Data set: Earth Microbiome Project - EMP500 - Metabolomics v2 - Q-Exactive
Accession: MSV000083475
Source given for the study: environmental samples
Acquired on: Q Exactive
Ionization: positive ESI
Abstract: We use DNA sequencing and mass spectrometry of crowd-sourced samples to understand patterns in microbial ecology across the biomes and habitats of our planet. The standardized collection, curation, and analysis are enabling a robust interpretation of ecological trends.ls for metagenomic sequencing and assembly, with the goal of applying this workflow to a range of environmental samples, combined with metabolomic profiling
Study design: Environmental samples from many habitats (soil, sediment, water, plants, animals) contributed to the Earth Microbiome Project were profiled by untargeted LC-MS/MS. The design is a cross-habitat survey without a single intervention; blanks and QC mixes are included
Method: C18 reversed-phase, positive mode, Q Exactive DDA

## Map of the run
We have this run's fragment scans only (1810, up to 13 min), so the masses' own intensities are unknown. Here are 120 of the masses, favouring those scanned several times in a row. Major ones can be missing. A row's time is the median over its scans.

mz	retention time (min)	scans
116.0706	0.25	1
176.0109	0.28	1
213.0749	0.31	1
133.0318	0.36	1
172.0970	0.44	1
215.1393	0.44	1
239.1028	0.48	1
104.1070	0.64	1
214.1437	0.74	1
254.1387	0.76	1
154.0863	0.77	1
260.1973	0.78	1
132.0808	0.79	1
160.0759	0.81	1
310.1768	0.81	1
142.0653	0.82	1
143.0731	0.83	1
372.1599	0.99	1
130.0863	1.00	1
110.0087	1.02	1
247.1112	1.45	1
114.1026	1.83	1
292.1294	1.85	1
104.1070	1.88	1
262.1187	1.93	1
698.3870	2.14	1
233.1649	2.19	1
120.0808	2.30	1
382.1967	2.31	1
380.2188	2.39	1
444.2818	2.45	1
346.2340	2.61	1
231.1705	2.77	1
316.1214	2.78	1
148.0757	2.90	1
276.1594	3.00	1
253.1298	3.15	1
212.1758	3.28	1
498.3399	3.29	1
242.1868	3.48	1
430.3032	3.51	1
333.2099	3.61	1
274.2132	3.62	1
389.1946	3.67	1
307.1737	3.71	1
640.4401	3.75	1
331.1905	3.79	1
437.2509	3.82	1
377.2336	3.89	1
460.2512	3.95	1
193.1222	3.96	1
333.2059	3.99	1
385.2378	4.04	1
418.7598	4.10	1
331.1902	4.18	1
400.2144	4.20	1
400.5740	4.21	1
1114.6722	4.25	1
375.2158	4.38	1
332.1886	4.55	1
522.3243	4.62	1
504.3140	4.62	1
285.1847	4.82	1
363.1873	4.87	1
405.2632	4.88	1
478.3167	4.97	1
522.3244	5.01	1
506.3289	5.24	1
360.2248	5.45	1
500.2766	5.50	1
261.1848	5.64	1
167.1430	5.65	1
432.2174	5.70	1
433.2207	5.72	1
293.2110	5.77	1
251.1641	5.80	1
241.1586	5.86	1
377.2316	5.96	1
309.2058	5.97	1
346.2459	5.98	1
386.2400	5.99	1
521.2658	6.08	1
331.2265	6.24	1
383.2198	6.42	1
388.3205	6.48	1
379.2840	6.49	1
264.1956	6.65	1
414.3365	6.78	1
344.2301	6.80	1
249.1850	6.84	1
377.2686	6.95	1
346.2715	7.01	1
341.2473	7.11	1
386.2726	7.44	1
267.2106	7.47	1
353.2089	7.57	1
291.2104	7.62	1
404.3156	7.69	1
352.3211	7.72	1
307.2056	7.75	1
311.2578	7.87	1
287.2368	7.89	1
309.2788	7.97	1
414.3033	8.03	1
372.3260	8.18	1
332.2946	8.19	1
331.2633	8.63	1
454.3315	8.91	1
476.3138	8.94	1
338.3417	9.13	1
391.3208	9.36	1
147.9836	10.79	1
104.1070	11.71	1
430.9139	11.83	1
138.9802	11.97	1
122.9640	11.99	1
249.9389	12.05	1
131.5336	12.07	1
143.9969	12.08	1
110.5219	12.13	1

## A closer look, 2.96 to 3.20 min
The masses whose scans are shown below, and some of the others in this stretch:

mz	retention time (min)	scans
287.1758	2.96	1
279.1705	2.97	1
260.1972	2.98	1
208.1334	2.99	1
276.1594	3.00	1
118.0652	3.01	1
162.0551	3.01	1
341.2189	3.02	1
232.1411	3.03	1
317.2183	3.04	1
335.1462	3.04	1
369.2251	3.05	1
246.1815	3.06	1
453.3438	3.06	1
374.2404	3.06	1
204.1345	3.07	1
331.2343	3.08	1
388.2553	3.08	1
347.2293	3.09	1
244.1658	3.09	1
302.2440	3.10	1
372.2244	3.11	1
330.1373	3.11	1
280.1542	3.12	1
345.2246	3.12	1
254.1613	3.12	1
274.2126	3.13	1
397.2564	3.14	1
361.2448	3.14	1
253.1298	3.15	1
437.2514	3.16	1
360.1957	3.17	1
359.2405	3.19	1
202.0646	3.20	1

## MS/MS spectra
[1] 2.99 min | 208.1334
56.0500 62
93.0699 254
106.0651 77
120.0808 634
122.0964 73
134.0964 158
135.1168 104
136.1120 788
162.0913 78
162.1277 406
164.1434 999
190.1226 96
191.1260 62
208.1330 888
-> The ion is C12H18NO2+.
Peak formulas, by exact mass:
56.0500: C3H6N+
93.0699: C7H9+
106.0651: C7H8N+
120.0808: C8H10N+ (C4H8O2 lost)
122.0964: C8H12N+ (C4H6O2 lost)
134.0964: C9H12N+ (C3H6O2 lost)
135.1168: C10H15+ (C2H3NO2 lost)
136.1120: C9H14N+ (C3H4O2 lost)
162.0913: C10H12NO+ (C2H6O lost)
162.1277: C11H16N+ (CH2O2 lost)
164.1434: C11H18N+ (CO2 lost)
190.1226: C12H16NO+ (H2O lost)
208.1330: precursor

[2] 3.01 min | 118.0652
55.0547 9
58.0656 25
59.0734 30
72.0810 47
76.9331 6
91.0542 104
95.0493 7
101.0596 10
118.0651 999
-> The ion is C8H8N+. This scan alone may not settle the call.
Peak formulas, by exact mass:
91.0542: C7H7+ (HCN lost)
118.0651: precursor

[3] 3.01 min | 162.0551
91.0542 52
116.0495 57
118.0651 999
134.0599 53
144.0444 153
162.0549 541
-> [M+H]+, C9H7NO2, O=C(O)c1c[nH]c2ccccc12, Indole-3-carboxylic acid [level 2].
Peak formulas, by exact mass:
91.0542: C7H7+ (C2HNO2 lost)
116.0495: C8H6N+ (CH2O2 lost)
118.0651: C8H8N+ (CO2 lost)
134.0599: C8H8NO+ (CO lost)
144.0444: C9H6NO+ (H2O lost)
162.0549: precursor

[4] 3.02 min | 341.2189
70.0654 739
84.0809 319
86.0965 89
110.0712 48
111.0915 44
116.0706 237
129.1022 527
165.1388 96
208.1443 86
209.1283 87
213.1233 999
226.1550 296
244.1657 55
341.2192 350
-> Tentatively Lys-Pro-Pro, NCCCCC(N)C(=O)N1CCCC1C(=O)N1CCCC1C(=O)O or a related isomer (C16H28N4O4, [M+H]+).
Peak formulas, by exact mass:
70.0654: C4H8N+
84.0809: C5H10N+
86.0965: C5H12N+
110.0712: C5H8N3+
111.0915: C6H11N2+
116.0706: C5H10NO2+
129.1022: C6H13N2O+
165.1388: C10H17N2+
208.1443: C11H18N3O+
209.1283: C11H17N2O2+
213.1233: C10H17N2O3+
226.1550: C11H20N3O2+
244.1657: C11H22N3O3+ (C5H7NO lost)
341.2192: precursor

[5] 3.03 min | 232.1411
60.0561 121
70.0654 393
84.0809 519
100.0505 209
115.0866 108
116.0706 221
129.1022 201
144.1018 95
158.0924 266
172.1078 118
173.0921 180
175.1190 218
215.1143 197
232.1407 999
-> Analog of 2-(2-amino-5-carbamimidamidopentanamido)-3-methylpentanoic acid (CCC(C)C(NC(=O)C(N)CCCN=C(N)N)C(=O)O); mass difference -56.0626, -C4H8. Ion C8H18N5O3+, neutral C8H17N5O3. The link is tentative.
Peak formulas, by exact mass:
70.0654: C4H8N+
84.0809: C5H10N+
100.0505: C3H6N3O+
115.0866: C5H11N2O+
116.0706: C5H10NO2+
129.1022: C6H13N2O+
158.0924: C6H12N3O2+ (C2H6N2O lost)
172.1078: C7H14N3O2+ (CH4N2O lost)
173.0921: C7H13N2O3+ (CH5N3 lost)
175.1190: C6H15N4O2+ (C2H3NO lost)
215.1143: C8H15N4O3+ (NH3 lost)
232.1407: precursor

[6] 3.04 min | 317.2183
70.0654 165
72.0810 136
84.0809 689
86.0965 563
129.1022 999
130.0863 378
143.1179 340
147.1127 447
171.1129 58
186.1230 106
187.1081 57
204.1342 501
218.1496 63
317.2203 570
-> Level 3: related to the [M+H]+ ion of isoleucylisoleucyllysine, CCC(C)C(N)C(=O)NC(C(=O)NC(CCCCN)C(=O)O)C(C)CC, with -C4H8 (-56.0626 Da). Ion C14H29N4O4+, neutral C14H28N4O4. The link is tentative.
Peak formulas, by exact mass:
70.0654: C4H8N+
72.0810: C4H10N+
84.0809: C5H10N+
86.0965: C5H12N+
129.1022: C6H13N2O+
130.0863: C6H12NO2+
143.1179: C7H15N2O+
147.1127: C6H15N2O2+
171.1129: C8H15N2O2+
186.1230: C8H16N3O2+
204.1342: C8H18N3O3+
317.2203: precursor

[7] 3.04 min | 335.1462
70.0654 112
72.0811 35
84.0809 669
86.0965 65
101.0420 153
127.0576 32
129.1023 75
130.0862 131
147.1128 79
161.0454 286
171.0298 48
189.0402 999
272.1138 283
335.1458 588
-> [M+H]+ of C14H26N2O3S2, probably Lipoyllysine, NC(CCCCNC(=O)CCCCC1CCSS1)C(=O)O. Likely class: Dithiolanes.
Ranked candidates for C14H26N2O3S2 [M+H]+:
Lipoyllysine, NC(CCCCNC(=O)CCCCC1CCSS1)C(=O)O (0.72)
6-amino-2-[5-(dithiolan-3-yl)pentanoylamino]hexanoic acid, NCCCCC(NC(=O)CCCCC1CCSS1)C(=O)O (0.04)
not listed (0.24)
Peak formulas, by exact mass:
70.0654: C4H8N+
84.0809: C5H10N+
86.0965: C5H12N+
101.0420: C5H9S+
129.1023: C6H13N2O+
130.0862: C6H12NO2+ (*CCCCC(N)C(=O)O)
147.1128: C6H15N2O2+ (*NCCCCC(N)C(=O)O)
161.0454: C7H13S2+ (*CCCCC1CCSS1)
171.0298: C8H11S2+
189.0402: C8H13OS2+ (*C(=O)CCCCC1CCSS1)
272.1138: C13H22NOS2+ (CH5NO2 lost)
335.1458: precursor

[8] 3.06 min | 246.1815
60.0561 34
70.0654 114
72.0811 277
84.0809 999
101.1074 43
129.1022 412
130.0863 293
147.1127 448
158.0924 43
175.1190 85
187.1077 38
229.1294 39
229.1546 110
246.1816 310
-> Tentatively Valyllysine, CC(C)C(N)C(=O)NC(CCCCN)C(=O)O or a related isomer (C11H23N3O3, [M+H]+).
Ranked candidates for C11H23N3O3 [M+H]+:
Valyllysine, CC(C)C(N)C(=O)NC(CCCCN)C(=O)O (0.36)
not listed (0.64)
Peak formulas, by exact mass:
70.0654: C4H8N+
72.0811: C4H10N+
84.0809: C5H10N+
101.1074: C5H13N2+
129.1022: C6H13N2O+
130.0863: C6H12NO2+
147.1127: C6H15N2O2+ (C5H9NO lost)
158.0924: C6H12N3O2+ (C5H12O lost)
229.1546: C11H21N2O3+ (NH3 lost)
246.1816: precursor

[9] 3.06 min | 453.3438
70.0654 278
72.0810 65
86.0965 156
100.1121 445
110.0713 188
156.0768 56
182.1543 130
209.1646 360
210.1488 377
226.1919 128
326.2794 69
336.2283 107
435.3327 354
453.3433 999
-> The ion is C24H45N4O4+. Likely class: Lactams.
Peak formulas, by exact mass:
70.0654: C4H8N+
72.0810: C4H10N+
86.0965: C5H12N+
100.1121: C6H14N+
110.0713: C5H8N3+
156.0768: C6H10N3O2+
182.1543: C11H20NO+
209.1646: C12H21N2O+
210.1488: C12H20NO2+
226.1919: C12H24N3O+
326.2794: C18H36N3O2+
336.2283: C18H30N3O3+
435.3327: C24H43N4O3+ (H2O lost)
453.3433: precursor

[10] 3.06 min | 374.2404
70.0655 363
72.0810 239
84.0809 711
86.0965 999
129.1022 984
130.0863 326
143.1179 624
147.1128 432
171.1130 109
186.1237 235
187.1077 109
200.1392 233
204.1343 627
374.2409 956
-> C16H32N5O5+; most likely C16H31N5O5 as [M+H]+. No structure assigned. Likely class: Polypeptides.
Ranked candidates for C16H31N5O5 [M+H]+:
CC(C)CC(NC(=O)CN)C(=O)NCC(=O)NC(CCCCN)C(=O)O (in silico) (0.19)
not listed (0.81)
Peak formulas, by exact mass:
70.0655: C4H8N+
72.0810: C4H10N+
84.0809: C5H10N+
86.0965: C5H12N+
129.1022: C6H13N2O+
130.0863: C6H12NO2+
143.1179: C7H15N2O+
147.1128: C6H15N2O2+
171.1130: C8H15N2O2+
186.1237: C8H16N3O2+
187.1077: C8H15N2O3+
200.1392: C9H18N3O2+
204.1343: C8H18N3O3+
374.2409: precursor

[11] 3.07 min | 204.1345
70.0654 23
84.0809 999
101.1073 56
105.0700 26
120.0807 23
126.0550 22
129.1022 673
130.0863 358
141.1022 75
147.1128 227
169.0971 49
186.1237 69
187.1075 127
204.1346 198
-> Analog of N2-Formyl Lysine (NCCCCC(NC=O)C(=O)O); mass difference +29.0265, +CH3N. Formula C8H17N3O3, [M+H]+.
Peak formulas, by exact mass:
84.0809: C5H10N+
101.1073: C5H13N2+
129.1022: C6H13N2O+ (C2H5NO2 lost)
130.0863: C6H12NO2+ (C2H6N2O lost)
141.1022: C7H13N2O+ (CH5NO2 lost)
147.1128: C6H15N2O2+ (C2H3NO lost)
169.0971: C8H13N2O2+ (H2O + NH3 lost)
186.1237: C8H16N3O2+ (H2O lost)
187.1075: C8H15N2O3+ (NH3 lost)
204.1346: precursor

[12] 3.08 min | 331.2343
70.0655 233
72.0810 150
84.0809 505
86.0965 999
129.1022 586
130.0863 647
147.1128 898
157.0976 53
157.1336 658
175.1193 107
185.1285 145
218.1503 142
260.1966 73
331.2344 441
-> Tentatively alanylisoleucyllysine, CCC(C)C(NC(=O)C(C)N)C(=O)NC(CCCCN)C(=O)O or a related isomer (C15H30N4O4, [M+H]+).
Ranked candidates for C15H30N4O4 [M+H]+:
alanylisoleucyllysine, CCC(C)C(NC(=O)C(C)N)C(=O)NC(CCCCN)C(=O)O (0.05)
alanylleucyllysine, CC(C)CC(NC(=O)C(C)N)C(=O)NC(CCCCN)C(=O)O (0.05)
not listed (0.90)
Peak formulas, by exact mass:
70.0655: C4H8N+
72.0810: C4H10N+
84.0809: C5H10N+
86.0965: C5H12N+
129.1022: C6H13N2O+
130.0863: C6H12NO2+
147.1128: C6H15N2O2+
157.0976: C7H13N2O2+
157.1336: C8H17N2O+
175.1193: C6H15N4O2+
185.1285: C9H17N2O2+
218.1503: C9H20N3O3+
260.1966: C12H26N3O3+ (C3H5NO lost)
331.2344: precursor

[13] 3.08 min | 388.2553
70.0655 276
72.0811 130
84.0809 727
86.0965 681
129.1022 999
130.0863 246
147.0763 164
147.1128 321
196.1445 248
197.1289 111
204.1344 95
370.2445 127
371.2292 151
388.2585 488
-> C17H34N5O5+; most likely C17H33N5O5 as [M+H]+. No structure assigned. Likely class: Polypeptides.
Ranked candidates for C17H33N5O5 [M+H]+:
glutaminylisoleucyllysine, CCC(C)C(NC(=O)C(N)CCC(N)=O)C(=O)NC(CCCCN)C(=O)O (0.16)
glutaminylleucyllysine, CC(C)CC(NC(=O)C(N)CCC(N)=O)C(=O)NC(CCCCN)C(=O)O (0.14)
not listed (0.70)
Peak formulas, by exact mass:
70.0655: C4H8N+
72.0811: C4H10N+
84.0809: C5H10N+
86.0965: C5H12N+
129.1022: C6H13N2O+
130.0863: C6H12NO2+
147.0763: C5H11N2O3+
147.1128: C6H15N2O2+
196.1445: C10H18N3O+
197.1289: C10H17N2O2+
204.1344: C8H18N3O3+
370.2445: C17H32N5O4+ (H2O lost)
371.2292: C17H31N4O5+ (NH3 lost)
388.2585: precursor

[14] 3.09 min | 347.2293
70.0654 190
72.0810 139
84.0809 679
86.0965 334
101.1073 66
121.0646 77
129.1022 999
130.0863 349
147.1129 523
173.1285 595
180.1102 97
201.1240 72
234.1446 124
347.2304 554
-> Tentatively threonylvalyllysine, CC(C)C(NC(=O)C(N)C(C)O)C(=O)NC(CCCCN)C(=O)O or a related isomer (C15H30N4O5, [M+H]+).
Ranked candidates for C15H30N4O5 [M+H]+:
threonylvalyllysine, CC(C)C(NC(=O)C(N)C(C)O)C(=O)NC(CCCCN)C(=O)O (0.29)
not listed (0.71)
Peak formulas, by exact mass:
70.0654: C4H8N+
72.0810: C4H10N+
84.0809: C5H10N+
86.0965: C5H12N+
101.1073: C5H13N2+
121.0646: C8H9O+
129.1022: C6H13N2O+
130.0863: C6H12NO2+
147.1129: C6H15N2O2+
173.1285: C8H17N2O2+
201.1240: C9H17N2O3+
234.1446: C9H20N3O4+
347.2304: precursor

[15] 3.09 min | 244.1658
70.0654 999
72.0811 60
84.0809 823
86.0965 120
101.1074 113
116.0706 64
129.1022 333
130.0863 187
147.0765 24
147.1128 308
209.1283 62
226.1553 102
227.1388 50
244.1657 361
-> C11H22N3O3+; most likely C11H21N3O3 as [M+H]+. No structure assigned.
Ranked candidates for C11H21N3O3 [M+H]+:
Lysylproline, NCCCCC(N)C(=O)N1CCCC1C(=O)O (0.08)
prolyllysine, NCCCCC(NC(=O)C1CCCN1)C(=O)O (0.08)
not listed (0.84)
Peak formulas, by exact mass:
70.0654: C4H8N+
72.0811: C4H10N+
84.0809: C5H10N+
86.0965: C5H12N+
101.1074: C5H13N2+
116.0706: C5H10NO2+
129.1022: C6H13N2O+
130.0863: C6H12NO2+
147.1128: C6H15N2O2+ (C5H7NO lost)
209.1283: C11H17N2O2+ (H2O + NH3 lost)
226.1553: C11H20N3O2+ (H2O lost)
227.1388: C11H19N2O3+ (NH3 lost)
244.1657: precursor

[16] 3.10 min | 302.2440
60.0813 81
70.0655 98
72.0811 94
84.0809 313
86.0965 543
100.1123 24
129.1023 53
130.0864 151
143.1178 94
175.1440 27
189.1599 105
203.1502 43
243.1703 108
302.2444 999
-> C15H32N3O3+; most likely C15H31N3O3 as [M+H]+. No structure assigned.
Ranked candidates for C15H31N3O3 [M+H]+:
CCN(CC)CCCCC(NC(=O)C(N)C(C)C)C(=O)O (0.15)
not listed (0.85)
Peak formulas, by exact mass:
60.0813: C3H10N+
70.0655: C4H8N+
72.0811: C4H10N+
84.0809: C5H10N+
86.0965: C5H12N+
100.1123: C6H14N+
129.1023: C6H13N2O+
130.0864: C6H12NO2+
143.1178: C7H15N2O+
175.1440: C8H19N2O2+
189.1599: C9H21N2O2+
243.1703: C12H23N2O3+ (C3H9N lost)
302.2444: precursor

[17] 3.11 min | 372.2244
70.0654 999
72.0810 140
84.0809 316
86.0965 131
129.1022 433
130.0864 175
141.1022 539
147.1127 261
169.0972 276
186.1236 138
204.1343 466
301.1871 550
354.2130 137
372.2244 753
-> C16H30N5O5+; most likely C16H29N5O5 as [M+H]+. No structure assigned. Likely class: Polypeptides.
Ranked candidates for C16H29N5O5 [M+H]+:
CC(N)C(=O)N1CCCC1C(=O)NCC(=O)NC(CCCCN)C(=O)O (in silico) (0.23)
not listed (0.77)
Peak formulas, by exact mass:
70.0654: C4H8N+
72.0810: C4H10N+
84.0809: C5H10N+
86.0965: C5H12N+
129.1022: C6H13N2O+
130.0864: C6H12NO2+
141.1022: C7H13N2O+
147.1127: C6H15N2O2+
169.0972: C8H13N2O2+
186.1236: C8H16N3O2+
204.1343: C8H18N3O3+
301.1871: C13H25N4O4+ (C3H5NO lost)
354.2130: C16H28N5O4+ (H2O lost)
372.2244: precursor

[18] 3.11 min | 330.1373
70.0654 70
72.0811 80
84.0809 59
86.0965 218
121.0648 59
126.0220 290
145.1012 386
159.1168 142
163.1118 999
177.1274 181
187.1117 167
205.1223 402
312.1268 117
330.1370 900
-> Tentative composition C15H24NO5S+. Another ion of the same compound would help confirm this.
Peak formulas, by exact mass:
70.0654: C4H8N+
72.0811: C4H10N+
84.0809: C5H10N+
86.0965: C5H12N+
121.0648: C8H9O+
126.0220: C2H8NO3S+
145.1012: C11H13+
159.1168: C12H15+
163.1118: C11H15O+
177.1274: C12H17O+
187.1117: C13H15O+
205.1223: C13H17O2+
312.1268: C15H22NO4S+ (H2O lost)
330.1370: precursor

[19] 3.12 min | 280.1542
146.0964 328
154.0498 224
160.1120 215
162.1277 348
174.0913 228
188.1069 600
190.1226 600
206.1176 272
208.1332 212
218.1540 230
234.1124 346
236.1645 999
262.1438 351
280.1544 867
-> The ion is C15H22NO4+.
Peak formulas, by exact mass:
146.0964: C10H12N+
154.0498: C7H8NO3+
160.1120: C11H14N+
162.1277: C11H16N+
174.0913: C11H12NO+
188.1069: C12H14NO+ (C3H8O3 lost)
190.1226: C12H16NO+ (C3H6O3 lost)
206.1176: C12H16NO2+ (C3H6O2 lost)
208.1332: C12H18NO2+ (C3H4O2 lost)
218.1540: C14H20NO+ (CH2O3 lost)
234.1124: C13H16NO3+ (C2H6O lost)
236.1645: C14H22NO2+ (CO2 lost)
262.1438: C15H20NO3+ (H2O lost)
280.1544: precursor

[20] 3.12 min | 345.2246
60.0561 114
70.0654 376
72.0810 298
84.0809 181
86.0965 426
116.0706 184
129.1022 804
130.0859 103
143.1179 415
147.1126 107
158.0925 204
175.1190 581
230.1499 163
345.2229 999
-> Tentatively Gly-Ile-Arg, CCC(C)C(NC(=O)CN)C(=O)NC(CCCN=C(N)N)C(=O)O or a related isomer (C14H28N6O4, [M+H]+).
Peak formulas, by exact mass:
70.0654: C4H8N+
72.0810: C4H10N+
84.0809: C5H10N+
86.0965: C5H12N+
116.0706: C5H10NO2+
129.1022: C6H13N2O+
130.0859: C6H12NO2+
143.1179: C7H15N2O+
147.1126: C6H15N2O2+
158.0925: C6H12N3O2+
175.1190: C6H15N4O2+
230.1499: C10H20N3O3+
345.2229: precursor

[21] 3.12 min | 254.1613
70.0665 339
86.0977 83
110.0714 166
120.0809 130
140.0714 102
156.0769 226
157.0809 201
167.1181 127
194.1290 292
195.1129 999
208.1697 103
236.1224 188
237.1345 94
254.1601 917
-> Tentative composition C11H20N5O2+.
Ranked candidates for C11H19N5O2 [M+H]+:
Verpacamide A, NC(N)=NCCCC1NC(=O)C2CCCN2C1=O (0.34)
not listed (0.66)
Peak formulas, by exact mass:
110.0714: C5H8N3+
120.0809: C8H10N+
140.0714: C7H10NO2+
156.0769: C6H10N3O2+ (C5H10N2 lost)
167.1181: C9H15N2O+ (C2H5N3O lost)
194.1290: C10H16N3O+ (CH4N2O lost)
195.1129: C10H15N2O2+ (CH5N3 lost)
237.1345: C11H17N4O2+ (NH3 lost)
254.1601: precursor

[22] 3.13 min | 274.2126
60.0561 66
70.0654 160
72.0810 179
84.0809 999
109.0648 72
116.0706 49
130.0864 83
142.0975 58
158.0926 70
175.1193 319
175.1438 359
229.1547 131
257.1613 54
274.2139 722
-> Tentative composition C13H28N3O3+. The call may need more than this one scan.
Ranked candidates for C13H27N3O3 [M+H]+:
CC(C)C(NC(=O)C(N)CCCCN(C)C)C(=O)O (in silico) (0.11)
not listed (0.89)
Peak formulas, by exact mass:
70.0654: C4H8N+
72.0810: C4H10N+
84.0809: C5H10N+
109.0648: C7H9O+
116.0706: C5H10NO2+
130.0864: C6H12NO2+
142.0975: C6H12N3O+
158.0926: C6H12N3O2+
175.1438: C8H19N2O2+ (C5H9NO lost)
229.1547: C11H21N2O3+ (C2H7N lost)
274.2139: precursor

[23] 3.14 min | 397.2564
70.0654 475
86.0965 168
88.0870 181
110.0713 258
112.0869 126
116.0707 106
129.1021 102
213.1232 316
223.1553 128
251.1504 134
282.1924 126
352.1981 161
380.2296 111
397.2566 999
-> Tentative composition C18H33N6O4+. The call may need more than this one scan.
Peak formulas, by exact mass:
70.0654: C4H8N+
86.0965: C5H12N+
88.0870: C3H10N3+
110.0713: C5H8N3+
112.0869: C5H10N3+
116.0707: C5H10NO2+
129.1021: C6H13N2O+
213.1232: C10H17N2O3+
223.1553: C11H19N4O+
251.1504: C12H19N4O2+
282.1924: C13H24N5O2+
352.1981: C16H26N5O4+ (C2H7N lost)
380.2296: C18H30N5O4+ (NH3 lost)
397.2566: precursor

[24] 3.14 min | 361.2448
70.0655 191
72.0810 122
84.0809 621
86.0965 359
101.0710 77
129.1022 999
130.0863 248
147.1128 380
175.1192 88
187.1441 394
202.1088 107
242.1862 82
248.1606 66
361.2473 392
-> Tentatively threonylisoleucyllysine, CCC(C)C(NC(=O)C(N)C(C)O)C(=O)NC(CCCCN)C(=O)O or a related isomer (C16H32N4O5, [M+H]+).
Ranked candidates for C16H32N4O5 [M+H]+:
threonylisoleucyllysine, CCC(C)C(NC(=O)C(N)C(C)O)C(=O)NC(CCCCN)C(=O)O (0.11)
threonylleucyllysine, CC(C)CC(NC(=O)C(N)C(C)O)C(=O)NC(CCCCN)C(=O)O (0.09)
not listed (0.80)
Peak formulas, by exact mass:
70.0655: C4H8N+
72.0810: C4H10N+
84.0809: C5H10N+
86.0965: C5H12N+
101.0710: C4H9N2O+
129.1022: C6H13N2O+
130.0863: C6H12NO2+
147.1128: C6H15N2O2+
175.1192: C6H15N4O2+
187.1441: C9H19N2O2+
242.1862: C12H24N3O2+
248.1606: C10H22N3O4+
361.2473: precursor

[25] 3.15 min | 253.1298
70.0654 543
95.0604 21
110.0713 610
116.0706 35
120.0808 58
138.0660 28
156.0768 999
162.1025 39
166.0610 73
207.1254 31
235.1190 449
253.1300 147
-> The ion is C11H17N4O3+.
Peak formulas, by exact mass:
70.0654: C4H8N+
110.0713: C5H8N3+
120.0808: C8H10N+
156.0768: C6H10N3O2+ (C5H7NO lost)
166.0610: C7H8N3O2+ (C4H9NO lost)
235.1190: C11H15N4O2+ (H2O lost)
253.1300: precursor

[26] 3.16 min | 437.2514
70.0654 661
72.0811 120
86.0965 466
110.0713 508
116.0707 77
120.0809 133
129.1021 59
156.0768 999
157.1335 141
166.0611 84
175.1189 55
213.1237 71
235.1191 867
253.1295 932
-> C20H33N6O5+; most likely C20H32N6O5 as [M+H]+. No structure assigned. Likely class: Polypeptides.
Ranked candidates for C20H32N6O5 [M+H]+:
CCC(C)C(NC(=O)C(C)N)C(=O)N1CCCC1C(=O)NC(Cc1cnc[nH]1)C(=O)O (in silico) (0.08)
CC(C)CC(NC(=O)C(C)N)C(=O)N1CCCC1C(=O)NC(Cc1cnc[nH]1)C(=O)O (in silico) (0.07)
not listed (0.85)
Peak formulas, by exact mass:
70.0654: C4H8N+
72.0811: C4H10N+
86.0965: C5H12N+
110.0713: C5H8N3+
116.0707: C5H10NO2+
120.0809: C8H10N+
129.1021: C6H13N2O+
156.0768: C6H10N3O2+
157.1335: C8H17N2O+
166.0611: C7H8N3O2+
175.1189: C6H15N4O2+
213.1237: C10H17N2O3+
235.1191: C11H15N4O2+
253.1295: C11H17N4O3+

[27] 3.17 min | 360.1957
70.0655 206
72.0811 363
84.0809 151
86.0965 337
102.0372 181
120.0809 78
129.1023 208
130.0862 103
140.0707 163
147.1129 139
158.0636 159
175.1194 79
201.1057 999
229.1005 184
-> C16H30N3O4S+; most likely C16H29N3O4S as [M+H]+. No structure assigned.
Peak formulas, by exact mass:
70.0655: C4H8N+
72.0811: C4H10N+
84.0809: C5H10N+
86.0965: C5H12N+
102.0372: C4H8NS+
120.0809: C8H10N+
129.1023: C6H13N2O+
130.0862: C6H12NO2+
140.0707: C7H10NO2+
147.1129: C6H15N2O2+
158.0636: C7H12NOS+
201.1057: C9H17N2OS+
229.1005: C10H17N2O2S+

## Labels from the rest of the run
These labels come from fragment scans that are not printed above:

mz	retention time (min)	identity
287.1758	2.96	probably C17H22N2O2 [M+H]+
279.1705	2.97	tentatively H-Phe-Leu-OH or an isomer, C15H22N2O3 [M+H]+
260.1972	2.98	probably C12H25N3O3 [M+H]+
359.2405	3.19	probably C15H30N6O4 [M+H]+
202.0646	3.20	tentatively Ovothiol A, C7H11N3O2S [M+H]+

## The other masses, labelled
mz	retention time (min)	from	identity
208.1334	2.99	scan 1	C12H18NO2+
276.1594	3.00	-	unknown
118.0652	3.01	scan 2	probably C8H8N+
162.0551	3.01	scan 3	putatively Indole-3-carboxylic acid, C9H7NO2 [M+H]+
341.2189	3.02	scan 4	tentatively Lys-Pro-Pro or an isomer, C16H28N4O4 [M+H]+
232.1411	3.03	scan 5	C8H18N5O3+
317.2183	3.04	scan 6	probably C14H28N4O4 [M+H]+
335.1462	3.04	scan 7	likely Lipoyllysine, C14H26N2O3S2 [M+H]+
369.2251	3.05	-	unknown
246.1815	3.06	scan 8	tentatively Valyllysine or an isomer, C11H23N3O3 [M+H]+
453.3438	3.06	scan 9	C24H45N4O4+
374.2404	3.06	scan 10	probably C16H31N5O5 [M+H]+
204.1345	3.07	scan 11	probably C8H17N3O3 [M+H]+
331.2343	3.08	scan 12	tentatively alanylisoleucyllysine or an isomer, C15H30N4O4 [M+H]+
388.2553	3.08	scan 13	probably C17H33N5O5 [M+H]+
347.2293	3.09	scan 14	tentatively threonylvalyllysine or an isomer, C15H30N4O5 [M+H]+
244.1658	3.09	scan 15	probably C11H21N3O3 [M+H]+
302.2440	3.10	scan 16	probably C15H31N3O3 [M+H]+
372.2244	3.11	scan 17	probably C16H29N5O5 [M+H]+
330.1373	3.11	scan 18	tentatively C15H24NO5S+
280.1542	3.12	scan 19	C15H22NO4+
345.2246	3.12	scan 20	tentatively Gly-Ile-Arg or an isomer, C14H28N6O4 [M+H]+
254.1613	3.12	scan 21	tentatively C11H20N5O2+
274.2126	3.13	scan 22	tentatively C13H28N3O3+
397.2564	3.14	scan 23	tentatively C18H33N6O4+
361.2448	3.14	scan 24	tentatively threonylisoleucyllysine or an isomer, C16H32N4O5 [M+H]+
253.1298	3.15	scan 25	C11H17N4O3+
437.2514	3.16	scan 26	probably C20H32N6O5 [M+H]+
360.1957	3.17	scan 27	probably C16H29N3O4S [M+H]+